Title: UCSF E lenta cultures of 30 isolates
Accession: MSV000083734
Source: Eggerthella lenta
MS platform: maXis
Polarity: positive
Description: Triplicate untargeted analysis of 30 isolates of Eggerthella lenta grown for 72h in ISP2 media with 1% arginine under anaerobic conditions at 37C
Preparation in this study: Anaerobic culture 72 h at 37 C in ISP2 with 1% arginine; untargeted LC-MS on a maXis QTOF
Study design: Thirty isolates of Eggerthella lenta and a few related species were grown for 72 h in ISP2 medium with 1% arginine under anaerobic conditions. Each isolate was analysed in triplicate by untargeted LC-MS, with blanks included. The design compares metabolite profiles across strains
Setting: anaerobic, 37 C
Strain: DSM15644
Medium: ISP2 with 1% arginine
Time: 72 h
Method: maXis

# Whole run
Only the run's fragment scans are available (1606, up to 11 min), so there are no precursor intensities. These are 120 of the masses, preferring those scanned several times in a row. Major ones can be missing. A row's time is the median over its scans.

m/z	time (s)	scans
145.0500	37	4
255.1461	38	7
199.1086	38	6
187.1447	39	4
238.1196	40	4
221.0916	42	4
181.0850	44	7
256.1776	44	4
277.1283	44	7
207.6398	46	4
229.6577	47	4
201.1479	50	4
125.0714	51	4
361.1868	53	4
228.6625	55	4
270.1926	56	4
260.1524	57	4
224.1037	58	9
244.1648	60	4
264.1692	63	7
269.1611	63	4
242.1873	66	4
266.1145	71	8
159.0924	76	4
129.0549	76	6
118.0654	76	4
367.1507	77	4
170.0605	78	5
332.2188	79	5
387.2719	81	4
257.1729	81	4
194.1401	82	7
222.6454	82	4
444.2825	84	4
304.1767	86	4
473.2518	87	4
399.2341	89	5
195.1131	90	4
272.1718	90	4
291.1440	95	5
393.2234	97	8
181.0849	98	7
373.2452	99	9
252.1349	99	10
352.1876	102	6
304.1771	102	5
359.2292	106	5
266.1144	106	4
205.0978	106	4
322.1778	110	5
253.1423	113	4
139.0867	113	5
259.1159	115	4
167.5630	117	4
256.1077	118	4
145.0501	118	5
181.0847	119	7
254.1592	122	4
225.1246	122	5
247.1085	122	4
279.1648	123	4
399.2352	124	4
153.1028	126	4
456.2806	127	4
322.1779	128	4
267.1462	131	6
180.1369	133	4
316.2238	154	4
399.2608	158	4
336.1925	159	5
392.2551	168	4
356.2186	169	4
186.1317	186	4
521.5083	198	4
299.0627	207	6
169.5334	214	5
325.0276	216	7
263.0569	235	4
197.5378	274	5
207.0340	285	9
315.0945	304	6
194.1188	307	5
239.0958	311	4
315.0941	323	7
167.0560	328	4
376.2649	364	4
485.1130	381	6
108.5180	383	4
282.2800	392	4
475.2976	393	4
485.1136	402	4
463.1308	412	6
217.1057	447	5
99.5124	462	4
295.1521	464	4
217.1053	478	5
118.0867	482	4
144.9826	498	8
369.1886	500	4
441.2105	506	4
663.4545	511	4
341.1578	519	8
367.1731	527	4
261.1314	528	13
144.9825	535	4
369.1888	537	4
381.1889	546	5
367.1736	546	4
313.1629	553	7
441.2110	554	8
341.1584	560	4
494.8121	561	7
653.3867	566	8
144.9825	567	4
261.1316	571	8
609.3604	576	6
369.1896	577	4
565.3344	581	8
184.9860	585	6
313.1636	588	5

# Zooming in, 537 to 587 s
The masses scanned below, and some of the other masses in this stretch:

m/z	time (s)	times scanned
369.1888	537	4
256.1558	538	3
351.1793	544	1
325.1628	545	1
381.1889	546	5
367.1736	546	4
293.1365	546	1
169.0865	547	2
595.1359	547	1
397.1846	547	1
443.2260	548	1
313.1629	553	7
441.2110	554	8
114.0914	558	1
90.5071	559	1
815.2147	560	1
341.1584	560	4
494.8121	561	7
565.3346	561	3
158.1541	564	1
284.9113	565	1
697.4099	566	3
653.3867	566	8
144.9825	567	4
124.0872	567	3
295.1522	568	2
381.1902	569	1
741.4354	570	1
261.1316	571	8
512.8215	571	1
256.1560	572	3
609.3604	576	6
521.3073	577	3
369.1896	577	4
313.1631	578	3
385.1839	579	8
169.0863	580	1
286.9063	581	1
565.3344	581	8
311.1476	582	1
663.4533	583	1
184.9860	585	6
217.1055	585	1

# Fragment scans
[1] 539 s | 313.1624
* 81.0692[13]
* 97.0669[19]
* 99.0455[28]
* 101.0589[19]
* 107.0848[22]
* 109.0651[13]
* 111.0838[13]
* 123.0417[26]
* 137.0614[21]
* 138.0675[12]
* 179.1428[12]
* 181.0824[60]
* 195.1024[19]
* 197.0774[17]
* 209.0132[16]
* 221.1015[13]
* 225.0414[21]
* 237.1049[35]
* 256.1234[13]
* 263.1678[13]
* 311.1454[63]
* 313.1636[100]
Not annotated.

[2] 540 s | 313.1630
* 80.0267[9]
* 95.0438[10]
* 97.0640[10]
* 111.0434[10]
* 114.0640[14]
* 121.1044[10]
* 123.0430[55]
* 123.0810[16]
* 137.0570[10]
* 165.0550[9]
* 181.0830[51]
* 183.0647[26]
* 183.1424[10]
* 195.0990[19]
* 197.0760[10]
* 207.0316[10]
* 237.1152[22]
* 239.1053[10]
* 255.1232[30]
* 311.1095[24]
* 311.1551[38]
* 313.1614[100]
Small ions: 123.0810 C8H11O+.

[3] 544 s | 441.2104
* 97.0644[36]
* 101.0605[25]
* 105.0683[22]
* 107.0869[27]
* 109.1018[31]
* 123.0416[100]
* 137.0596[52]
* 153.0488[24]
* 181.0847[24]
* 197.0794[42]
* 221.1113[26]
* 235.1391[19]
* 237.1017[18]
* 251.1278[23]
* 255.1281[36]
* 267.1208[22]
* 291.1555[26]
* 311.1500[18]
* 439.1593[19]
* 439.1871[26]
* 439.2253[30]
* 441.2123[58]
Best ion formula, uncertain: C20H34NaO9+. The call may need more than this one scan.

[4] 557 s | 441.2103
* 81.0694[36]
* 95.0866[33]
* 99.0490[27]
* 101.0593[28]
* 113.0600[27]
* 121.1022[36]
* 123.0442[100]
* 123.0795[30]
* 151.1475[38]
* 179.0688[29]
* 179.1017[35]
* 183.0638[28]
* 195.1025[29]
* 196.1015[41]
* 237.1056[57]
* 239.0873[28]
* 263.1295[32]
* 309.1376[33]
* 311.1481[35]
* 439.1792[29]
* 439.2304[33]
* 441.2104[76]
Small ions: 121.1022 C9H13+, 95.0866 C7H11+, 81.0694 C6H9+.

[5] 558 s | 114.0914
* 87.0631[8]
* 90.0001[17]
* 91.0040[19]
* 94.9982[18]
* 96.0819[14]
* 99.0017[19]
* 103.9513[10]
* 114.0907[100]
C6H12NO+; most likely C6H11NO as [M+H]+. No structure assigned.

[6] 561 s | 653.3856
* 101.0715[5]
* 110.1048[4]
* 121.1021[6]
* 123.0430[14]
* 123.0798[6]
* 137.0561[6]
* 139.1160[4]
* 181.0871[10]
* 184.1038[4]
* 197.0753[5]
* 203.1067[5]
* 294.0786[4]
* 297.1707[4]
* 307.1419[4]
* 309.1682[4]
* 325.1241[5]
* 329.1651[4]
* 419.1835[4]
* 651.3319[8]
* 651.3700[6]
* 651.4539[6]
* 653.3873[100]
Small ions: 121.1021 C9H13+, 101.0715 C4H9N2O+.

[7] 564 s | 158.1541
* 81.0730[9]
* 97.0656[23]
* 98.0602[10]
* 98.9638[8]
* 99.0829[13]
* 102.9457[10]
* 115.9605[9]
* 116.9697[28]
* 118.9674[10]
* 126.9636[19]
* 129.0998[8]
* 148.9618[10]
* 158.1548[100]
Best ion formula, uncertain: C9H20NO+. A better scan would help confirm this.

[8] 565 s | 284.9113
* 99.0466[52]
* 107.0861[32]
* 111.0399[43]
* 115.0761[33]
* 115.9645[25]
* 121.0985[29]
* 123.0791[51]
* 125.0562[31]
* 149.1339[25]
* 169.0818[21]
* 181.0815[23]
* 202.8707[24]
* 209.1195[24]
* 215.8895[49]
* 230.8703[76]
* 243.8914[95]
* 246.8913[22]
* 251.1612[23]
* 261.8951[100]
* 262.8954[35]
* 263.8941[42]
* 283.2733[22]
Unknown.

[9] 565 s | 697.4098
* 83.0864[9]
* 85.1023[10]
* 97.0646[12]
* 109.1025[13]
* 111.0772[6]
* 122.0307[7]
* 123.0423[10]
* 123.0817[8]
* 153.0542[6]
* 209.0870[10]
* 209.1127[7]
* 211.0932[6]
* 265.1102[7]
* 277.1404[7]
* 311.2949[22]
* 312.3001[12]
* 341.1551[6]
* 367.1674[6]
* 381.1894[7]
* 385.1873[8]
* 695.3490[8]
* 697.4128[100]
Small ions: 123.0817 C8H11O+, 85.1023 C6H13+, 83.0864 C6H11+.

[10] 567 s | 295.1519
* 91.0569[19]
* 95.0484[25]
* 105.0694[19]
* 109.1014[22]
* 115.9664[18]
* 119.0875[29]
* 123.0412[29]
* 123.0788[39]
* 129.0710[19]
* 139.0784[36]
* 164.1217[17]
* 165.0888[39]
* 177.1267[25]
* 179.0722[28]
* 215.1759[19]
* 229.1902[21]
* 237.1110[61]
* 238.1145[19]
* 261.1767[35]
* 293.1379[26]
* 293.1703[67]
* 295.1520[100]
Small ions: 129.0710 C10H9+, 109.1014 C8H13+, 105.0694 C8H9+.

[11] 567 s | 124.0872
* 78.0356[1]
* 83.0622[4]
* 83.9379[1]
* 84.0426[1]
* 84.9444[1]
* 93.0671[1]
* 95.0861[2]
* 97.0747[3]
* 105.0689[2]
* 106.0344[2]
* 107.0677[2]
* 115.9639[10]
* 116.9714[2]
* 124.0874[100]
Best ion formula, uncertain: C6H10N3+. A better scan would help confirm this.

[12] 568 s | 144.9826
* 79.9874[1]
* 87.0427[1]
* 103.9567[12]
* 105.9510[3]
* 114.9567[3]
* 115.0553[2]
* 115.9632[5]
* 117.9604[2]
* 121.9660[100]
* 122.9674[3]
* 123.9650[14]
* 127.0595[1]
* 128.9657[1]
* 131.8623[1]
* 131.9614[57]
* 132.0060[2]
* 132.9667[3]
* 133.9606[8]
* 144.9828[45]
Likely inorganic or metal-containing ion.

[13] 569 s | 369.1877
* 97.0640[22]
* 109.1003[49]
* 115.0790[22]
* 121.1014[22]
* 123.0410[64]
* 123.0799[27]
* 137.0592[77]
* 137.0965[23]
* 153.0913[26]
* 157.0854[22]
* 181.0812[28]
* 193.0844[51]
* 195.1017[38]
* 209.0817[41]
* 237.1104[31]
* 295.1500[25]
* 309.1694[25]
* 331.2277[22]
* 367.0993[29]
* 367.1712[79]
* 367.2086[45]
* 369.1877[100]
Small ions: 121.1014 C9H13+.

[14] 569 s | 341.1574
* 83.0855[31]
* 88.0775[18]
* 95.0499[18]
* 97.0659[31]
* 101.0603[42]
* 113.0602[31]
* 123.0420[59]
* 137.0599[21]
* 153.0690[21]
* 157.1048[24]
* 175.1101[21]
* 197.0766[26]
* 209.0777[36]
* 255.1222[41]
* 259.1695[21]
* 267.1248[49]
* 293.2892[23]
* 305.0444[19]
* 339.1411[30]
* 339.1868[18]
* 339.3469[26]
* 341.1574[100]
Small ions: 113.0602 C6H9O2+, 101.0603 C5H9O2+, 97.0659 C6H9O+, 95.0499 C6H7O+, 83.0855 C6H11+.

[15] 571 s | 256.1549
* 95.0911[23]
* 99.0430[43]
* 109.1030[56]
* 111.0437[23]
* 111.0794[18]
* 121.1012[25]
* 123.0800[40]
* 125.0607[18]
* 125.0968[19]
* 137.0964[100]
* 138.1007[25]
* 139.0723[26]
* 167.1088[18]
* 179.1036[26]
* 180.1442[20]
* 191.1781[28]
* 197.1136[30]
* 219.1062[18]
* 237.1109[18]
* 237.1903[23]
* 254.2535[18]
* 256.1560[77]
Best ion formula, uncertain: C13H22NO4+.

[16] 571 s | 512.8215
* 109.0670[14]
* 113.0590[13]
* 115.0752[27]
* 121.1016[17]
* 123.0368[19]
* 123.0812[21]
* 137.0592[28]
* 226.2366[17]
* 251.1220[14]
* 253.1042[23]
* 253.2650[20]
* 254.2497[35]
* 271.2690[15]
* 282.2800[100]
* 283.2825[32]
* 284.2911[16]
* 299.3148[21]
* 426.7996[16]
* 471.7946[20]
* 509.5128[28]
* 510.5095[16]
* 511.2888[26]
Small ions: 123.0812 C8H11O+, 121.1016 C9H13+.

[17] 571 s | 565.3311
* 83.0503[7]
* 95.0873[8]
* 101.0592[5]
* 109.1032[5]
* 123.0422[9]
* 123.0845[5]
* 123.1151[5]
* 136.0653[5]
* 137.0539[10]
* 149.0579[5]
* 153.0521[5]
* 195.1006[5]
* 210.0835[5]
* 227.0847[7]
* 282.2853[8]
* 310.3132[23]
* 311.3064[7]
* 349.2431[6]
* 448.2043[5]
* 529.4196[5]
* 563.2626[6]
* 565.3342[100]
Small ions: 83.0503 C5H7O+.

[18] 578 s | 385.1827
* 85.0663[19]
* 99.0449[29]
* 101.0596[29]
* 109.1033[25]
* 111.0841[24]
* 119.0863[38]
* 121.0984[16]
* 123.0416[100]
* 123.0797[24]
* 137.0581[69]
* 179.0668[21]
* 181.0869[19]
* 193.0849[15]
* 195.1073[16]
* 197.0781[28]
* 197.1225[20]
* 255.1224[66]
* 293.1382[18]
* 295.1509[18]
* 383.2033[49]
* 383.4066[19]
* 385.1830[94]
Small ions: 119.0863 C9H11+, 99.0449 C5H7O2+.

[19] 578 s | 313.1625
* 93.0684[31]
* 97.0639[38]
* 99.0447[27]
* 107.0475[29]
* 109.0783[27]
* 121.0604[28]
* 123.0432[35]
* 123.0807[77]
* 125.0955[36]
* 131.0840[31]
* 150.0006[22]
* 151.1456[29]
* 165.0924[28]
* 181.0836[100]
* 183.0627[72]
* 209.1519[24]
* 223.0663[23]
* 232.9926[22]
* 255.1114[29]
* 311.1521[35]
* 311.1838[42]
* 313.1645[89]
Small ions: 99.0447 C5H7O2+.

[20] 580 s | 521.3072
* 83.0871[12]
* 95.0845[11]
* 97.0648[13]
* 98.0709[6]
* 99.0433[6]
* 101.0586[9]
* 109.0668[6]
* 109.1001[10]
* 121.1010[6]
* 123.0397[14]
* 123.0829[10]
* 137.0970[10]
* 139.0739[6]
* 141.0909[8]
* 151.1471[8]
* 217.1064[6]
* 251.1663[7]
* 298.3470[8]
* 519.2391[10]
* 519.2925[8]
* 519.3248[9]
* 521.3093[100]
[M+NH4]+ of C24H41NO10, probably Mycalamide A, C=C1CC(OC)(C(O)C(=O)NC2OCOC3C2OC(CC(O)CO)C(C)(C)C3OC)OC(C)C1C.

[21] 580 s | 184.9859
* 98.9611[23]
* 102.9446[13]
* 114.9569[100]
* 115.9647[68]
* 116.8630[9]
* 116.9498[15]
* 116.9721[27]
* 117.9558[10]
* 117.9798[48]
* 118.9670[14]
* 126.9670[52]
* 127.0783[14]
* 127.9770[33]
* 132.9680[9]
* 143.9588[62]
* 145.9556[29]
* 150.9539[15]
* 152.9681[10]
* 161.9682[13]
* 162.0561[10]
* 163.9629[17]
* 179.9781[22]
Likely inorganic or metal-containing ion.

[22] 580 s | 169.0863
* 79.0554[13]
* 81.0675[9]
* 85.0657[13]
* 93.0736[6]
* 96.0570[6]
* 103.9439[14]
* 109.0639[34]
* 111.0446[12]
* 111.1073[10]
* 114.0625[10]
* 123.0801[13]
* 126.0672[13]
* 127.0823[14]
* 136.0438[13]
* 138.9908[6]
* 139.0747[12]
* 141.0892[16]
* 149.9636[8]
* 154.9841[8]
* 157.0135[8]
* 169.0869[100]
Best ion formula, uncertain: C9H13O3+.

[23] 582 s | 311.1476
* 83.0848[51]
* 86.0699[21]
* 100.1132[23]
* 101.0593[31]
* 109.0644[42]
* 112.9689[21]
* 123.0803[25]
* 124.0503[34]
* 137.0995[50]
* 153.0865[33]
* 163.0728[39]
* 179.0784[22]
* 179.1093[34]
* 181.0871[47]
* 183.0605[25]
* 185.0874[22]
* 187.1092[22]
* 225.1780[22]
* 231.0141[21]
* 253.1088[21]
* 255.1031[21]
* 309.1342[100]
Small ions: 124.0503 C5H6N3O+, 100.1132 C6H14N+, 83.0848 C6H11+.

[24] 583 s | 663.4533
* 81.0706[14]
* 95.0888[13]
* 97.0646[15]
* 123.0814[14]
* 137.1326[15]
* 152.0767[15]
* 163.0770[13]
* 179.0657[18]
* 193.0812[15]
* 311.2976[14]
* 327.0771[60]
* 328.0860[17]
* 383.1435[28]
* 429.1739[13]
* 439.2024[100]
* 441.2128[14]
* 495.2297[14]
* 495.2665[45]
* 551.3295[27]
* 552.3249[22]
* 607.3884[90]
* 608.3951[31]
C42H64O4P+; most likely C42H63O4P as [M+H]+. No structure assigned. Likely class: Organic phosphoric acids and derivatives.
Chance of each structure for C42H63O4P [M+H]+: Tris(2,4-di-tert-butylphenyl)phosphate, CC(C)(C)c1ccc(OP(=O)(Oc2ccc(C(C)(C)C)cc2C(C)(C)C)Oc2ccc(C(C)(C)C)cc2C(C)(C)C)c(C(C)(C)C)c1, p=0.21; not listed, p=0.79
Assigned peaks: 81.0706 = C6H9+; 97.0646 = C6H9O+; 123.0814 = C8H11O+; 137.1326 = C10H17+; 327.0771 = C18H16O4P+; 328.0860 = C18H17O4P+•; 383.1435 = C22H24O4P+; 439.2024 = C26H32O4P+; 495.2665 = C30H40O4P+ (loss of C12H24); 551.3295 = C34H48O4P+ (loss of C8H16); 607.3884 = C38H56O4P+ (loss of C4H8)

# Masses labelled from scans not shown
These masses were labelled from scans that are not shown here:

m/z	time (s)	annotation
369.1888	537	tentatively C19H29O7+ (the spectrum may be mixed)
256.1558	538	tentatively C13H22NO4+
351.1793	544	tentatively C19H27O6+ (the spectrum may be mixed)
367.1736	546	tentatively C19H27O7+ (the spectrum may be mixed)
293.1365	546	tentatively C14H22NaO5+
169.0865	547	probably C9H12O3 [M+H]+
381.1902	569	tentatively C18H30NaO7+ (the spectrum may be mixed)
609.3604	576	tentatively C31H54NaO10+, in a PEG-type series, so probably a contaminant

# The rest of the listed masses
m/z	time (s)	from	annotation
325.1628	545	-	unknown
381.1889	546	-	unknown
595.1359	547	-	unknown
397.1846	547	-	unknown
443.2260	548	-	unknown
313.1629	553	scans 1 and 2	unknown
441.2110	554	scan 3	tentatively C20H34NaO9+
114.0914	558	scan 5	probably C6H11NO [M+H]+
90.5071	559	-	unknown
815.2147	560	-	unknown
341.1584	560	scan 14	unknown
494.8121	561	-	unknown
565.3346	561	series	likely an ethoxylated polymer, one of a series with steps of C2H4O
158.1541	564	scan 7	tentatively C9H20NO+
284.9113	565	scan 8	unknown
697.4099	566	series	likely an ethoxylated polymer, one of a series with steps of C2H4O
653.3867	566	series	likely an ethoxylated polymer, one of a series with steps of C2H4O
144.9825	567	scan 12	probably an inorganic or metal-containing ion
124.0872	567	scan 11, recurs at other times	tentatively C6H10N3+ (perhaps background, or a peak's tail)
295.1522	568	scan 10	unknown
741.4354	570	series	likely an ethoxylated polymer, one of a series with steps of C2H4O
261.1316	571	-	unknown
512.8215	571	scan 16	unknown
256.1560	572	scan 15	tentatively C13H22NO4+
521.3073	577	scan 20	likely Mycalamide A, C24H41NO10 [M+NH4]+
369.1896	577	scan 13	unknown
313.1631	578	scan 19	unknown
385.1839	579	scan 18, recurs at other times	unknown (perhaps background, or a peak's tail)
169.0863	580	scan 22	tentatively C9H13O3+
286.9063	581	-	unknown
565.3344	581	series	likely an ethoxylated polymer, one of a series with steps of C2H4O
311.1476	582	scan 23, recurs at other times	unknown (perhaps background, or a peak's tail)
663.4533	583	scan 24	probably C42H63O4P [M+H]+
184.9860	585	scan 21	probably an inorganic or metal-containing ion
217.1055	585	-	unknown